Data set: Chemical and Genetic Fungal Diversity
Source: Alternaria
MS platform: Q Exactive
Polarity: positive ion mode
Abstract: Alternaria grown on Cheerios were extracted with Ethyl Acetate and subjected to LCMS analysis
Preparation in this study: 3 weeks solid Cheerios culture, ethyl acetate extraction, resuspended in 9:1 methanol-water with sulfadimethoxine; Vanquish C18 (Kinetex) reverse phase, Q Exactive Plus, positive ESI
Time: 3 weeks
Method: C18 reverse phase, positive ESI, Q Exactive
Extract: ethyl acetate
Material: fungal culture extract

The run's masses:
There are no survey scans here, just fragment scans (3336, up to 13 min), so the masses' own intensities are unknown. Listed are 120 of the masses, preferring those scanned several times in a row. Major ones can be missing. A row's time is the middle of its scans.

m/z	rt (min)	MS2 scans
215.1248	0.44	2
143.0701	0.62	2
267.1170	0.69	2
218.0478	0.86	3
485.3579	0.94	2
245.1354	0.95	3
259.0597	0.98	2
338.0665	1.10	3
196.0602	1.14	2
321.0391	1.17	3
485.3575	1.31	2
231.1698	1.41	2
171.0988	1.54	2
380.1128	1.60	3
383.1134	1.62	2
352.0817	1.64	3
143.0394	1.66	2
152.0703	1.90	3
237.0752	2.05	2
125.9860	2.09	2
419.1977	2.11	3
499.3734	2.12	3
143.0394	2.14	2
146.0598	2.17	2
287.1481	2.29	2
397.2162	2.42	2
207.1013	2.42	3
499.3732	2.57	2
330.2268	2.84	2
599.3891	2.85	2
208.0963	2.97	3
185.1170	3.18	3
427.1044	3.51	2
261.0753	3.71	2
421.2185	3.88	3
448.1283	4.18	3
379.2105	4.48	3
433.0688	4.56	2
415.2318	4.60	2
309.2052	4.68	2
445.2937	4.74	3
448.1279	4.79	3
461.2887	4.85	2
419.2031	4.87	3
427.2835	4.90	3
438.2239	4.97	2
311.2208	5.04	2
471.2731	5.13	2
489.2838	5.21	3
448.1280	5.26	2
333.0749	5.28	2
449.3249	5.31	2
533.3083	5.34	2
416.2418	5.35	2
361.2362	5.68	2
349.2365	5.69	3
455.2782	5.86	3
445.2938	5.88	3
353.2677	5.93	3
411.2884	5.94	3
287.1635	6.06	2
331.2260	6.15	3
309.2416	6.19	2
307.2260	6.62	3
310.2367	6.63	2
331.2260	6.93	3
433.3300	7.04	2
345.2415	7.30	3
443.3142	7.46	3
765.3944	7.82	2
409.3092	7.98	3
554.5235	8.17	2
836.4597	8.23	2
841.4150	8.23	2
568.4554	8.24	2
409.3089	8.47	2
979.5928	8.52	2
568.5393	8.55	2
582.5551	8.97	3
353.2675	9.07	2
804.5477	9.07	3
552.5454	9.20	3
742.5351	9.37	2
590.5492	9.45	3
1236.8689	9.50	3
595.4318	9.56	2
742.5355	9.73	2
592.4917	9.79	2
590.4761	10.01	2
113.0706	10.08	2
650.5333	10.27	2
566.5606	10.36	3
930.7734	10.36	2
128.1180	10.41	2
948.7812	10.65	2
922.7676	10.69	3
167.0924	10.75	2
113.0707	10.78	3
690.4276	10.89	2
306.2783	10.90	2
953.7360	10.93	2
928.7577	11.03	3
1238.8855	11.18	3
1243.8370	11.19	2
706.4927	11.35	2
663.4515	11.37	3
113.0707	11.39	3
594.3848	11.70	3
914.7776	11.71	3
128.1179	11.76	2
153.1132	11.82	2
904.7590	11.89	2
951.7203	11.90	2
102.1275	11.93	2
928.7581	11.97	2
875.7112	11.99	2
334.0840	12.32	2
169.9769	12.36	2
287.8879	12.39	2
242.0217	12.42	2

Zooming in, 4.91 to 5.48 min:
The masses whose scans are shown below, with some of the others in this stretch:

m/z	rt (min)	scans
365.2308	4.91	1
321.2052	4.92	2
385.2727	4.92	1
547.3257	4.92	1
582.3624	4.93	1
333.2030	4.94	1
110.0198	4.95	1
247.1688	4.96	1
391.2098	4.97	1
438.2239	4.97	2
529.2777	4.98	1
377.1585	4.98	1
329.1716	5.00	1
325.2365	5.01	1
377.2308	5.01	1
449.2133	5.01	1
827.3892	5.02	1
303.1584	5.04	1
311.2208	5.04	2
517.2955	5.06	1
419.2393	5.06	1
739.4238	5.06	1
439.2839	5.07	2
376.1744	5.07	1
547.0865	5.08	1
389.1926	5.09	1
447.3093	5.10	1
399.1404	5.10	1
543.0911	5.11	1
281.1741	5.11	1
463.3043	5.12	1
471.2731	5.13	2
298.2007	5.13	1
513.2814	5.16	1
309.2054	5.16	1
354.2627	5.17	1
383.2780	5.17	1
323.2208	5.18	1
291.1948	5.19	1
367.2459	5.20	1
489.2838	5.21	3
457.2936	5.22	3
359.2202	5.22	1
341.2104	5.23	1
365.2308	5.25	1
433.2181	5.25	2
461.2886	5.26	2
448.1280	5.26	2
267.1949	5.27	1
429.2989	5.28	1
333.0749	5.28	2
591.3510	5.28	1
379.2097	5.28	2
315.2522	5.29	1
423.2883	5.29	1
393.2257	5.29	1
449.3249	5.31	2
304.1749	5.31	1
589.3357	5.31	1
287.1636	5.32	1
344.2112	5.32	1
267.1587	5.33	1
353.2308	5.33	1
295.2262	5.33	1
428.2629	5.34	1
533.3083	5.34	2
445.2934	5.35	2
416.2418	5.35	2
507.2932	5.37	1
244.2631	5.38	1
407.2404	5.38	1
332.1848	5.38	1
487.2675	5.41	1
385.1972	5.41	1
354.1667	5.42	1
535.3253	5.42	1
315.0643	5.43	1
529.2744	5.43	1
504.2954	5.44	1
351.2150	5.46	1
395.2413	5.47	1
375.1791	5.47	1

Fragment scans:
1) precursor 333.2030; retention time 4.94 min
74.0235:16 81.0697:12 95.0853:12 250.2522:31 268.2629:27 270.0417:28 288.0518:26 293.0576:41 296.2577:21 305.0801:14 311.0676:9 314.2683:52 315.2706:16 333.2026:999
Ion C18H30NaO4+, likely [M+Na]+ of C18H30O4; structure open.

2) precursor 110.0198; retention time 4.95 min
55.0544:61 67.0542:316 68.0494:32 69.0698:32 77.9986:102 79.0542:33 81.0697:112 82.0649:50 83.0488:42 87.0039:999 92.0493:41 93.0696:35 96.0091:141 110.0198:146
No formula scored well. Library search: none.

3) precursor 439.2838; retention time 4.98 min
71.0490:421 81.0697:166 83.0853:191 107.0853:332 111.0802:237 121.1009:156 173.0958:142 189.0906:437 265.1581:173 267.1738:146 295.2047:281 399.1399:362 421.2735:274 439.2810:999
Tentative composition C28H39O4+.
Annotated peaks:
  m/z 71.0490 C4H7O+
  m/z 81.0697 C6H9+
  m/z 83.0853 C6H11+
  m/z 107.0853 C8H11+
  m/z 111.0802 C7H11O+
  m/z 173.0958 C12H13O+
  m/z 189.0906 C12H13O2+
  m/z 265.1581 C19H21O+
  m/z 267.1738 C19H23O+
  m/z 295.2047 C21H27O+
  m/z 421.2735 C28H37O3+ loss of H2O
  m/z 439.2810 precursor

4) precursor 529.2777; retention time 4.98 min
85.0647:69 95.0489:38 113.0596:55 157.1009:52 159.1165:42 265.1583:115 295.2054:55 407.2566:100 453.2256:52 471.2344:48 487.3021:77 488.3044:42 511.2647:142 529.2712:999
Low-mass fragments fit 159.1165 C12H15+, 157.1009 C12H13+, 113.0596 C6H9O2+, 95.0489 C6H7O+, 85.0647 C5H9O+. No formula scored well. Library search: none.

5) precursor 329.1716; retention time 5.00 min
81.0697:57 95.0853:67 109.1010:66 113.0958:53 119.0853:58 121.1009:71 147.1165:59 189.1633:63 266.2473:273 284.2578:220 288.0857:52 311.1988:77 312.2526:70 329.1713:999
Composition C18H26NaO4+; not identified further. This ion alone may not settle the call.
Annotated peaks:
  m/z 81.0697 C6H9+
  m/z 95.0853 C7H11+
  m/z 109.1010 C8H13+
  m/z 113.0958 C7H13O+
  m/z 119.0853 C9H11+
  m/z 147.1165 C11H15+
  m/z 189.1633 C14H21+
  m/z 329.1713 precursor

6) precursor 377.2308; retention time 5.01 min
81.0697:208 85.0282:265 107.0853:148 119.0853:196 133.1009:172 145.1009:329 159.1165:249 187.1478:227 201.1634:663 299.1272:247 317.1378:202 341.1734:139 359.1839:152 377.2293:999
Ion C22H33O5+, likely [M+H]+ of C22H32O5; structure open.
Annotated peaks:
  m/z 81.0697 C6H9+
  m/z 85.0282 C4H5O2+
  m/z 107.0853 C8H11+
  m/z 119.0853 C9H11+
  m/z 133.1009 C10H13+
  m/z 145.1009 C11H13+
  m/z 159.1165 C12H15+
  m/z 187.1478 C14H19+
  m/z 201.1634 C15H21+
  m/z 377.2293 precursor

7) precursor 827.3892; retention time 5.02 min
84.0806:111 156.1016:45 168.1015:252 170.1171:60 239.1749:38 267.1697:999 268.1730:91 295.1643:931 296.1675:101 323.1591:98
Low-mass fragments fit 170.1171 C9H16NO2+, 84.0806 C5H10N+. No formula scored well. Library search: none.

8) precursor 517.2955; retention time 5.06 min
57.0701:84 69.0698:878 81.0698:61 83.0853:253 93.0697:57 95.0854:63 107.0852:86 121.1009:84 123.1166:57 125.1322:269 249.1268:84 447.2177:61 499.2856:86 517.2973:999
Low-mass fragments fit 125.1322 C9H17+, 123.1166 C9H15+, 107.0852 C8H11+, 95.0854 C7H11+, 93.0697 C7H9+, 83.0853 C6H11+, 81.0698 C6H9+, 69.0698 C5H9+, 57.0701 C4H9+. Ranked ion formulas (unconfirmed): C21H45N2O12+, score 0.29. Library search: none.

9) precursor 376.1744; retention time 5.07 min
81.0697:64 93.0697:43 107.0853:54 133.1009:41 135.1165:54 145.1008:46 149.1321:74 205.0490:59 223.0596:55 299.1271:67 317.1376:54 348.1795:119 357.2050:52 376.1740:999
Ion C20H26NO6+, likely [M+H]+ of C20H25NO6; structure open.
Annotated peaks:
  m/z 81.0697 C6H9+
  m/z 93.0697 C7H9+
  m/z 107.0853 C8H11+
  m/z 133.1009 C10H13+
  m/z 135.1165 C10H15+
  m/z 145.1008 C11H13+
  m/z 149.1321 C11H17+
  m/z 205.0490 C11H9O4+
  m/z 223.0596 C11H11O5+
  m/z 299.1271 C18H19O4+ loss of C2H7NO2
  m/z 317.1376 C18H21O5+ loss of C2H5NO
  m/z 348.1795 C19H26NO5+ loss of CO
  m/z 376.1740 precursor

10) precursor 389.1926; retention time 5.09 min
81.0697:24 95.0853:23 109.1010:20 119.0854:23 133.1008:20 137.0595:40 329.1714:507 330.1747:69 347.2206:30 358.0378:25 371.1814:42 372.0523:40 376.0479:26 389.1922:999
Ion C20H30NaO6+, likely [M+Na]+ of C20H30O6; structure open.
Annotated peaks:
  m/z 81.0697 C6H9+
  m/z 95.0853 C7H11+
  m/z 119.0854 C9H11+
  m/z 137.0595 C8H9O2+
  m/z 329.1714 C18H26NaO4+ loss of C2H4O2
  m/z 371.1814 C20H28NaO5+ loss of H2O
  m/z 389.1922 precursor

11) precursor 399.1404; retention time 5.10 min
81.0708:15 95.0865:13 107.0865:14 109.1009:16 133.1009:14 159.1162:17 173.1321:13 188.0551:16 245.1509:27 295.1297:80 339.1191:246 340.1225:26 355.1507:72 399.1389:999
Ion C20H24NaO7+, likely [M+Na]+ of C20H24O7; structure open.
Annotated peaks:
  m/z 109.1009 C8H13+
  m/z 133.1009 C10H13+
  m/z 159.1162 C12H15+
  m/z 173.1321 C13H17+
  m/z 295.1297 C17H20NaO3+
  m/z 339.1191 C18H20NaO5+ loss of C2H4O2
  m/z 355.1507 C19H24NaO5+ loss of CO2
  m/z 399.1389 precursor

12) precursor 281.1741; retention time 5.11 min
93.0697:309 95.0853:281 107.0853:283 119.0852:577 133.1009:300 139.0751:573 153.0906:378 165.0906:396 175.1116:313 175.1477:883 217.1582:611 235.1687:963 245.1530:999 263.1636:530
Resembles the [M+H]+ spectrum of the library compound (C=CC1(C)CC(O)C2(CCC3C(C)(C(=O)O)CCCC3(C)C2=O)C1, m/z 335.2217); the precursor differs by -C4H6. Likely C16H24O4, observed as [M+H]+. Treat the relationship as a lead only.
Annotated peaks:
  m/z 93.0697 C7H9+
  m/z 95.0853 C7H11+
  m/z 107.0853 C8H11+
  m/z 119.0852 C9H11+
  m/z 133.1009 C10H13+
  m/z 139.0751 C8H11O2+
  m/z 153.0906 C9H13O2+
  m/z 165.0906 C10H13O2+
  m/z 175.1477 C13H19+
  m/z 217.1582 C15H21O+ loss of CH2O2 + H2O
  m/z 235.1687 C15H23O2+ loss of CH2O2
  m/z 245.1530 C16H21O2+ loss of 2 H2O
  m/z 263.1636 C16H23O3+ loss of H2O

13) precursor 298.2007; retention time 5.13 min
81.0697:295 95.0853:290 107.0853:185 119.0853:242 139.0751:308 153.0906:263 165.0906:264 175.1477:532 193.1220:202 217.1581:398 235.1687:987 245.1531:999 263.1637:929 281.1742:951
Elutes with scan 12, and the two masses fit one molecule, C16H24O4, as [M+H]+ there and [M+NH4]+ here. So this ion is probably C16H28NO4+.
Annotated peaks:
  m/z 81.0697 C6H9+
  m/z 95.0853 C7H11+
  m/z 107.0853 C8H11+
  m/z 119.0853 C9H11+
  m/z 175.1477 C13H19+
  m/z 217.1581 C15H21O+
  m/z 235.1687 C15H23O2+ loss of CH5NO2
  m/z 245.1531 C16H21O2+ loss of 2 H2O + NH3
  m/z 263.1637 C16H23O3+ loss of H2O + NH3
  m/z 281.1742 C16H25O4+ loss of NH3

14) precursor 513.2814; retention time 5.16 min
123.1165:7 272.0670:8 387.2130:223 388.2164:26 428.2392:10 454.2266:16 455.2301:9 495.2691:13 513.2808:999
Ion C28H42NaO7+, likely [M+Na]+ of C28H42O7; structure open.
Annotated peaks:
  m/z 387.2130 C21H32NaO5+
  m/z 495.2691 C28H40NaO6+ loss of H2O
  m/z 513.2808 precursor

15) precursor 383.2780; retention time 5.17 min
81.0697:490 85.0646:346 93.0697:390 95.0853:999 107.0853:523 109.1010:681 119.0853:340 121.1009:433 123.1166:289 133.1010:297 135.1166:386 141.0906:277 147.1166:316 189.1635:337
Ion C22H39O5+, likely [M+H]+ of C22H38O5; structure open.
Annotated peaks:
  m/z 81.0697 C6H9+
  m/z 85.0646 C5H9O+
  m/z 93.0697 C7H9+
  m/z 95.0853 C7H11+
  m/z 107.0853 C8H11+
  m/z 109.1010 C8H13+
  m/z 119.0853 C9H11+
  m/z 123.1166 C9H15+
  m/z 133.1010 C10H13+
  m/z 135.1166 C10H15+
  m/z 141.0906 C8H13O2+
  m/z 147.1166 C11H15+
  m/z 189.1635 C14H21+

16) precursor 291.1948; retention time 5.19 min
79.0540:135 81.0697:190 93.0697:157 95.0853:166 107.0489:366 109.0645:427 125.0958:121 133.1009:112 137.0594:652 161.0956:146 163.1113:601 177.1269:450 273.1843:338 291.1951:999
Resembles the [M+H]+ spectrum of FA 18:4 (m/z 277.2162); the precursor differs by +O -H2. Formula C18H26O3, [M+H]+. The scaffold is a hypothesis.
Annotated peaks:
  m/z 79.0540 C6H7+
  m/z 81.0697 C6H9+
  m/z 93.0697 C7H9+
  m/z 95.0853 C7H11+
  m/z 107.0489 C7H7O+
  m/z 109.0645 C7H9O+
  m/z 133.1009 C10H13+
  m/z 137.0594 C8H9O2+
  m/z 161.0956 C11H13O+
  m/z 163.1113 C11H15O+
  m/z 177.1269 C12H17O+
  m/z 273.1843 C18H25O2+ loss of H2O
  m/z 291.1951 precursor

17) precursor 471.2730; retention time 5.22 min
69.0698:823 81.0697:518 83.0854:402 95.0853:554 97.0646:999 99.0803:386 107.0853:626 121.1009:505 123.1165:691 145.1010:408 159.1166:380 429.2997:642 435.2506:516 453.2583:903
Composition C28H39O6+; not identified further.
Annotated peaks:
  m/z 69.0698 C5H9+
  m/z 81.0697 C6H9+
  m/z 83.0854 C6H11+
  m/z 95.0853 C7H11+
  m/z 97.0646 C6H9O+
  m/z 99.0803 C6H11O+
  m/z 107.0853 C8H11+
  m/z 123.1165 C9H15+
  m/z 145.1010 C11H13+
  m/z 159.1166 C12H15+
  m/z 435.2506 C28H35O4+ loss of 2 H2O

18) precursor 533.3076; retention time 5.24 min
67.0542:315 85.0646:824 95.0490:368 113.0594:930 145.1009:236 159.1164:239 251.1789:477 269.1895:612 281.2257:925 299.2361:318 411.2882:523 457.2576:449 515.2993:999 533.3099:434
Ion C30H45O8+, likely [M+H]+ of C30H44O8; structure open.
Annotated peaks:
  m/z 67.0542 C5H7+
  m/z 85.0646 C5H9O+
  m/z 95.0490 C6H7O+
  m/z 113.0594 C6H9O2+
  m/z 145.1009 C11H13+
  m/z 159.1164 C12H15+
  m/z 251.1789 C19H23+
  m/z 269.1895 C19H25O+
  m/z 281.2257 C21H29+
  m/z 299.2361 C21H31O+
  m/z 411.2882 C27H39O3+
  m/z 457.2576 C27H37O6+ loss of C3H8O2
  m/z 515.2993 C30H43O7+ loss of H2O
  m/z 533.3099 precursor

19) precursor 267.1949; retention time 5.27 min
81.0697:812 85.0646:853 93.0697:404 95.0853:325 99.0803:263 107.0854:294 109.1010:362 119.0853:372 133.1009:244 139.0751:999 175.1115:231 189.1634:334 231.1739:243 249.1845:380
Composition C16H27O3+; not identified further.
Annotated peaks:
  m/z 81.0697 C6H9+
  m/z 85.0646 C5H9O+
  m/z 93.0697 C7H9+
  m/z 95.0853 C7H11+
  m/z 99.0803 C6H11O+
  m/z 107.0854 C8H11+
  m/z 109.1010 C8H13+
  m/z 119.0853 C9H11+
  m/z 133.1009 C10H13+
  m/z 139.0751 C8H11O2+
  m/z 189.1634 C14H21+ loss of C2H6O3
  m/z 231.1739 C16H23O+ loss of 2 H2O
  m/z 249.1845 C16H25O2+ loss of H2O

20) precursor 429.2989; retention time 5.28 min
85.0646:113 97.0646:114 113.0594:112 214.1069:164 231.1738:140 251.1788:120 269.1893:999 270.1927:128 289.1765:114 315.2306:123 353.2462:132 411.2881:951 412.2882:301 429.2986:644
Ion C27H41O4+, likely [M+H]+ of C27H40O4; structure open. Likely class: Steroids and steroid derivatives.
Structure candidates for C27H40O4 [M+H]+, most likely first:
  0.06 CC1C2C(CC3C4CCC5=CC(=O)CCC5(C)C4CCC32C)OC12CCC(C)(CO)O2 (in silico)
  0.04 CC1C2C(CC3C4CC=C5CC(=O)CCC5(C)C4CCC32C)OC12CCC(C)(O)CO2
  0.04 CC(CCC1OC2CC3C4CCC5=CC(=O)CCC5(C)C4CCC3(C)C2C1C)C(=O)O
  0.86 not listed
Annotated peaks:
  m/z 85.0646 C5H9O+
  m/z 97.0646 C6H9O+
  m/z 113.0594 C6H9O2+
  m/z 231.1738 C16H23O+
  m/z 251.1788 C19H23+
  m/z 269.1893 C19H25O+
  m/z 315.2306 C21H31O2+
  m/z 353.2462 C24H33O2+ loss of C3H8O2
  m/z 411.2881 C27H39O3+ loss of H2O
  m/z 429.2986 precursor

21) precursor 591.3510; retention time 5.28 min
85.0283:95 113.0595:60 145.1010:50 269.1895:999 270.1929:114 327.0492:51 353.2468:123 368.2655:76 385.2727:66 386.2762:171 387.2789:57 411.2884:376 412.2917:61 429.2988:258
Ion C33H51O9+, likely [M+H]+ of C33H50O9; structure open. Likely class: Steroids and steroid derivatives.
Annotated peaks:
  m/z 85.0283 C4H5O2+
  m/z 113.0595 C6H9O2+
  m/z 145.1010 C11H13+
  m/z 269.1895 C19H25O+
  m/z 353.2468 C24H33O2+
  m/z 385.2727 C25H37O3+
  m/z 411.2884 C27H39O3+
  m/z 429.2988 C27H41O4+

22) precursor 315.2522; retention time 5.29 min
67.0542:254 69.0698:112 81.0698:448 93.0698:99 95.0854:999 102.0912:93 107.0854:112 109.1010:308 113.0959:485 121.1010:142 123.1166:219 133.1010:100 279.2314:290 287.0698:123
Ion C18H35O4+, likely [M+H]+ of C18H34O4; structure open. Likely class: Fatty Acyls.
Annotated peaks:
  m/z 67.0542 C5H7+
  m/z 69.0698 C5H9+
  m/z 81.0698 C6H9+
  m/z 93.0698 C7H9+
  m/z 95.0854 C7H11+
  m/z 107.0854 C8H11+
  m/z 109.1010 C8H13+
  m/z 113.0959 C7H13O+
  m/z 123.1166 C9H15+
  m/z 133.1010 C10H13+
  m/z 279.2314 C18H31O2+ loss of 2 H2O

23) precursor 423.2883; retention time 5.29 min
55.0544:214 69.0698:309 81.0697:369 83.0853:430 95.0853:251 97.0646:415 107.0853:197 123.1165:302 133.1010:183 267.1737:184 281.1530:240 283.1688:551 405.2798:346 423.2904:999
Tentative composition C28H39O3+.
Annotated peaks:
  m/z 55.0544 C4H7+
  m/z 69.0698 C5H9+
  m/z 81.0697 C6H9+
  m/z 83.0853 C6H11+
  m/z 95.0853 C7H11+
  m/z 97.0646 C6H9O+
  m/z 107.0853 C8H11+
  m/z 123.1165 C9H15+
  m/z 133.1010 C10H13+
  m/z 267.1737 C19H23O+
  m/z 281.1530 C19H21O2+
  m/z 283.1688 C19H23O2+
  m/z 423.2904 precursor

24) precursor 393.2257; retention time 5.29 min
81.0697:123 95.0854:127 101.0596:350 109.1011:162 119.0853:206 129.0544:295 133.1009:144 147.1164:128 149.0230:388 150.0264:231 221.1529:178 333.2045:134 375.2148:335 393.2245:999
Composition C22H33O6+; not identified further.
Annotated peaks:
  m/z 81.0697 C6H9+
  m/z 95.0854 C7H11+
  m/z 101.0596 C5H9O2+
  m/z 109.1011 C8H13+
  m/z 119.0853 C9H11+
  m/z 129.0544 C6H9O3+
  m/z 133.1009 C10H13+
  m/z 147.1164 C11H15+
  m/z 149.0230 C8H5O3+
  m/z 221.1529 C14H21O2+
  m/z 333.2045 C20H29O4+ loss of C2H4O2
  m/z 375.2148 C22H31O5+ loss of H2O
  m/z 393.2245 precursor

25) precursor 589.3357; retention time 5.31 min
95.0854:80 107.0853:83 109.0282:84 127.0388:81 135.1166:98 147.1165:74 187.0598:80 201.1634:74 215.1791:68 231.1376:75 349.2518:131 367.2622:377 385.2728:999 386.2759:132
Ion C33H49O9+, likely [M+H]+ of C33H48O9; structure open.
Annotated peaks:
  m/z 95.0854 C7H11+
  m/z 107.0853 C8H11+
  m/z 109.0282 C6H5O2+
  m/z 127.0388 C6H7O3+
  m/z 135.1166 C10H15+
  m/z 147.1165 C11H15+
  m/z 187.0598 C8H11O5+
  m/z 201.1634 C15H21+
  m/z 215.1791 C16H23+
  m/z 231.1376 C15H19O2+
  m/z 349.2518 C25H33O+
  m/z 367.2622 C25H35O2+
  m/z 385.2728 C25H37O3+

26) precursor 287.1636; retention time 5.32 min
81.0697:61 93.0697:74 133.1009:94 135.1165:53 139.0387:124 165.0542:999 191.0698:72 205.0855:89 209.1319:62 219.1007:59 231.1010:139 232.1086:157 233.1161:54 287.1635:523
Composition C18H23O3+; not identified further.
Annotated peaks:
  m/z 81.0697 C6H9+
  m/z 93.0697 C7H9+
  m/z 133.1009 C10H13+
  m/z 135.1165 C10H15+
  m/z 139.0387 C7H7O3+
  m/z 165.0542 C9H9O3+
  m/z 191.0698 C11H11O3+ loss of C7H12
  m/z 205.0855 C12H13O3+ loss of C6H10
  m/z 209.1319 C16H17+ loss of C2H6O3
  m/z 219.1007 C13H15O3+ loss of C5H8
  m/z 231.1010 C14H15O3+ loss of C4H8
  m/z 232.1086 C14H16O3+•
  m/z 233.1161 C14H17O3+ loss of C4H6
  m/z 287.1635 precursor

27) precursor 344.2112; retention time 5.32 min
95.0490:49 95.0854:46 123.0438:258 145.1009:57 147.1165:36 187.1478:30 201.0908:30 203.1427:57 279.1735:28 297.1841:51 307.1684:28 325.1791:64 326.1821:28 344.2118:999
Low-mass fragments fit 147.1165 C11H15+, 145.1009 C11H13+, 123.0438 C7H7O2+, 95.0854 C7H11+, 95.0490 C6H7O+. No formula scored well. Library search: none.

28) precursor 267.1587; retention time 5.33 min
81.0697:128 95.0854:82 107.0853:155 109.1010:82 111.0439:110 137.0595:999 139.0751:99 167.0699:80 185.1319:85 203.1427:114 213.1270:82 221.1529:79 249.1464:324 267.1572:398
Composition C15H23O4+; not identified further.
Annotated peaks:
  m/z 81.0697 C6H9+
  m/z 95.0854 C7H11+
  m/z 107.0853 C8H11+
  m/z 109.1010 C8H13+
  m/z 111.0439 C6H7O2+
  m/z 137.0595 C8H9O2+
  m/z 139.0751 C8H11O2+
  m/z 167.0699 C9H11O3+
  m/z 185.1319 C14H17+
  m/z 203.1427 C14H19O+ loss of CH2O2 + H2O
  m/z 213.1270 C15H17O+ loss of 3 H2O
  m/z 221.1529 C14H21O2+ loss of CH2O2
  m/z 267.1572 precursor

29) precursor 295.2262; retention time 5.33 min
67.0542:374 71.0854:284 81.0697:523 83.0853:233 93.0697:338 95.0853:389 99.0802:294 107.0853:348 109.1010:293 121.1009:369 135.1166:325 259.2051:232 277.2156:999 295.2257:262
Composition C18H31O3+; not identified further.
Annotated peaks:
  m/z 67.0542 C5H7+
  m/z 71.0854 C5H11+
  m/z 81.0697 C6H9+
  m/z 83.0853 C6H11+
  m/z 93.0697 C7H9+
  m/z 95.0853 C7H11+
  m/z 99.0802 C6H11O+
  m/z 107.0853 C8H11+
  m/z 109.1010 C8H13+
  m/z 135.1166 C10H15+
  m/z 259.2051 C18H27O+ loss of 2 H2O
  m/z 277.2156 C18H29O2+ loss of H2O
  m/z 295.2257 precursor

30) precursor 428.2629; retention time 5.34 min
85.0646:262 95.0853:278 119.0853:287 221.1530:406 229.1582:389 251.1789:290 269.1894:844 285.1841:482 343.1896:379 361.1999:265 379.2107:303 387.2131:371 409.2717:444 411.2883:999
Ion C22H38NO7+, likely [M+NH4]+ of C22H34O7; structure open. This scan alone may not settle the call.
Annotated peaks:
  m/z 85.0646 C5H9O+
  m/z 95.0853 C7H11+
  m/z 119.0853 C9H11+
  m/z 221.1530 C14H21O2+
  m/z 229.1582 C16H21O+
  m/z 251.1789 C19H23+
  m/z 269.1894 C19H25O+
  m/z 285.1841 C19H25O2+
  m/z 343.1896 C21H27O4+
  m/z 361.1999 C21H29O5+
  m/z 379.2107 C21H31O6+

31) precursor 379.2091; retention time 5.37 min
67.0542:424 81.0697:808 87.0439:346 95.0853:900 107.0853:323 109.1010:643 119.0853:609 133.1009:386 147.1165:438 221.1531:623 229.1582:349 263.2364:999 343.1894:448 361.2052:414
Low-mass fragments fit 147.1165 C11H15+, 133.1009 C10H13+, 119.0853 C9H11+, 109.1010 C8H13+, 107.0853 C8H11+, 95.0853 C7H11+, 87.0439 C4H7O2+, 81.0697 C6H9+, 67.0542 C5H7+. No formula scored well. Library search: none.

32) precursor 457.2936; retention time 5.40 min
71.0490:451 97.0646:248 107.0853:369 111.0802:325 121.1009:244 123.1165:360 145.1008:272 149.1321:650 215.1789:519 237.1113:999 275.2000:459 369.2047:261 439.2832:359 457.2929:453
Composition C28H41O5+; not identified further.
Annotated peaks:
  m/z 71.0490 C4H7O+
  m/z 97.0646 C6H9O+
  m/z 107.0853 C8H11+
  m/z 111.0802 C7H11O+
  m/z 123.1165 C9H15+
  m/z 145.1008 C11H13+
  m/z 149.1321 C11H17+
  m/z 215.1789 C16H23+
  m/z 237.1113 C13H17O4+
  m/z 275.2000 C18H27O2+
  m/z 369.2047 C23H29O4+ loss of C5H12O
  m/z 439.2832 C28H39O4+ loss of H2O
  m/z 457.2929 precursor

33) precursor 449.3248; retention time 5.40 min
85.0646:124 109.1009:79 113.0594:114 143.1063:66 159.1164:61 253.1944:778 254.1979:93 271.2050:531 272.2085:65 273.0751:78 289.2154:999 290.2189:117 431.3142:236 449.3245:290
Composition C27H45O5+; not identified further. Likely class: Steroids and steroid derivatives.
Annotated peaks:
  m/z 85.0646 C5H9O+
  m/z 109.1009 C8H13+
  m/z 113.0594 C6H9O2+
  m/z 143.1063 C8H15O2+
  m/z 159.1164 C12H15+
  m/z 271.2050 C19H27O+
  m/z 289.2154 C19H29O2+
  m/z 431.3142 C27H43O4+ loss of H2O
  m/z 449.3245 precursor

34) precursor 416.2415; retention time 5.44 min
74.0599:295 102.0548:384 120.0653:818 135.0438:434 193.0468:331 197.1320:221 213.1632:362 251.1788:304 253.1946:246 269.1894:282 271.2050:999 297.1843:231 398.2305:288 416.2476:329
Composition C24H34NO5+; not identified further.
Annotated peaks:
  m/z 74.0599 C3H8NO+
  m/z 102.0548 C4H8NO2+
  m/z 120.0653 C4H10NO3+
  m/z 135.0438 C8H7O2+
  m/z 197.1320 C15H17+
  m/z 213.1632 C16H21+
  m/z 251.1788 C19H23+
  m/z 253.1946 C19H25+
  m/z 269.1894 C19H25O+
  m/z 271.2050 C19H27O+
  m/z 297.1843 C20H25O2+
  m/z 398.2305 C24H32NO4+ loss of H2O

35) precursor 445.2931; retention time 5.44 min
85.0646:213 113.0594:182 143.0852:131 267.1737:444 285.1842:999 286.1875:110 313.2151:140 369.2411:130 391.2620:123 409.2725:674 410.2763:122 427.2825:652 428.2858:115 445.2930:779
Composition C27H41O5+; not identified further.
Annotated peaks:
  m/z 85.0646 C5H9O+
  m/z 113.0594 C6H9O2+
  m/z 143.0852 C11H11+
  m/z 267.1737 C19H23O+
  m/z 285.1842 C19H25O2+
  m/z 313.2151 C21H29O2+
  m/z 369.2411 C24H33O3+ loss of C3H8O2
  m/z 391.2620 C27H35O2+ loss of 3 H2O
  m/z 409.2725 C27H37O3+ loss of 2 H2O
  m/z 427.2825 C27H39O4+ loss of H2O
  m/z 445.2930 precursor

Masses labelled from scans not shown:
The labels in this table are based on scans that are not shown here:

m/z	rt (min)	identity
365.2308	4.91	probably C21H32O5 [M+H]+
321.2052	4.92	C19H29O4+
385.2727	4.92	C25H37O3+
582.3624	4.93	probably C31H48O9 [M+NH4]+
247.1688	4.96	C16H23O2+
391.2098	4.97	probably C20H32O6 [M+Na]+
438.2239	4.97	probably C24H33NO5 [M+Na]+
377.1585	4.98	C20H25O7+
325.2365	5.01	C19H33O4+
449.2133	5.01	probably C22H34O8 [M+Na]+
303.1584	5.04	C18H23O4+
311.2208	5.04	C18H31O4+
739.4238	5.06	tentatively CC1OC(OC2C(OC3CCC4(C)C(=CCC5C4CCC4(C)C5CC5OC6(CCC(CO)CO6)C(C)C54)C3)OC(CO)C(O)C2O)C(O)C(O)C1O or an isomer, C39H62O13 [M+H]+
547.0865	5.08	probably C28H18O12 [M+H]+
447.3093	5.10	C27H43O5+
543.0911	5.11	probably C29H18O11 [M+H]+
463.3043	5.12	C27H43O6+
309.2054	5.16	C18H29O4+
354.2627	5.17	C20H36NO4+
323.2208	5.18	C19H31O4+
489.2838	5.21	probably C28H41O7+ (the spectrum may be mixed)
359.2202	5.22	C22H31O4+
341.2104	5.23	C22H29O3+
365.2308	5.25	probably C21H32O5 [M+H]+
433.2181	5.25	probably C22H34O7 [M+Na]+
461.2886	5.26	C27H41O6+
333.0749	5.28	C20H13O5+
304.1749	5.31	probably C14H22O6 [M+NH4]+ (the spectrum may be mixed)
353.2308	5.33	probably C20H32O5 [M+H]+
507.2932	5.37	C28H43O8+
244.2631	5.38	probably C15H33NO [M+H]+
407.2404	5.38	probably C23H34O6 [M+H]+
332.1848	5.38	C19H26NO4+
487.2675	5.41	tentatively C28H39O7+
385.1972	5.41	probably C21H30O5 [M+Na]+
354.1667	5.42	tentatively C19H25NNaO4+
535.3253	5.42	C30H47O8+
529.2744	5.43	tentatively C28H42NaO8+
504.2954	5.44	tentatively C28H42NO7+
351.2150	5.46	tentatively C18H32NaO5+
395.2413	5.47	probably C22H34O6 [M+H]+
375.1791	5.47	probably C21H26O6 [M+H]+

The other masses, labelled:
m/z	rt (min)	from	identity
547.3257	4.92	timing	probably [M+H-H2O]+ of the molecule that gives 582.3624 (C31H48O9)
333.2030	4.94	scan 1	probably C18H30O4 [M+Na]+
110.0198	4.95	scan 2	not assigned
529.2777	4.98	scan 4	not assigned
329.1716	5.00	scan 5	probably C18H26NaO4+
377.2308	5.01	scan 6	probably C22H32O5 [M+H]+
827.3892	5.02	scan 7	not assigned
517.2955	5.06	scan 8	not assigned
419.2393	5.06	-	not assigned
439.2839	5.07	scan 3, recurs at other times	tentatively C28H39O4+ (perhaps background, or a peak's tail)
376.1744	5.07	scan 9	probably C20H25NO6 [M+H]+
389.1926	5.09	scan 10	probably C20H30O6 [M+Na]+
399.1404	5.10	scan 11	probably C20H24O7 [M+Na]+
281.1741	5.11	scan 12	probably C16H24O4 [M+H]+
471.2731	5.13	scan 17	C28H39O6+
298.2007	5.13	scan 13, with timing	probably [M+NH4]+ of the molecule that gives 281.1741 (C16H24O4)
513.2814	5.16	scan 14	probably C28H42O7 [M+Na]+
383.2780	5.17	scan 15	probably C22H38O5 [M+H]+
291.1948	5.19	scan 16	probably C18H26O3 [M+H]+
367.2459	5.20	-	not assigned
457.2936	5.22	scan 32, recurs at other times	C28H41O5+ (perhaps background, or a peak's tail)
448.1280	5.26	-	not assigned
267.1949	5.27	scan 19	C16H27O3+
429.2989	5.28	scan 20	probably C27H40O4 [M+H]+
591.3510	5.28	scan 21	probably C33H50O9 [M+H]+
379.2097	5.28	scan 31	not assigned
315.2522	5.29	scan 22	probably C18H34O4 [M+H]+
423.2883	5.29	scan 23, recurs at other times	tentatively C28H39O3+ (perhaps background, or a peak's tail)
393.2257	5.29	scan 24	C22H33O6+
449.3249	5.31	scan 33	C27H45O5+
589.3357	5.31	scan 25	probably C33H48O9 [M+H]+
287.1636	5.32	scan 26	C18H23O3+
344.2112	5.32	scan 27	not assigned
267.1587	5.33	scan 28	C15H23O4+
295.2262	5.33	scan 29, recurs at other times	C18H31O3+ (perhaps background, or a peak's tail)
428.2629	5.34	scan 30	probably C22H34O7 [M+NH4]+
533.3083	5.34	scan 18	probably C30H44O8 [M+H]+
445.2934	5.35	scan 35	C27H41O5+
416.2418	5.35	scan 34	C24H34NO5+
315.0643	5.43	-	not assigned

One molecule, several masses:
- At 4.93 min, 2 masses probably come from one molecule, C31H48O9: 582.3624 [M+NH4]+ and 547.3257 [M+H-H2O]+.
- At 5.11 min, 2 masses probably come from one molecule, C16H24O4: 281.1741 [M+H]+ and 298.2007 [M+NH4]+.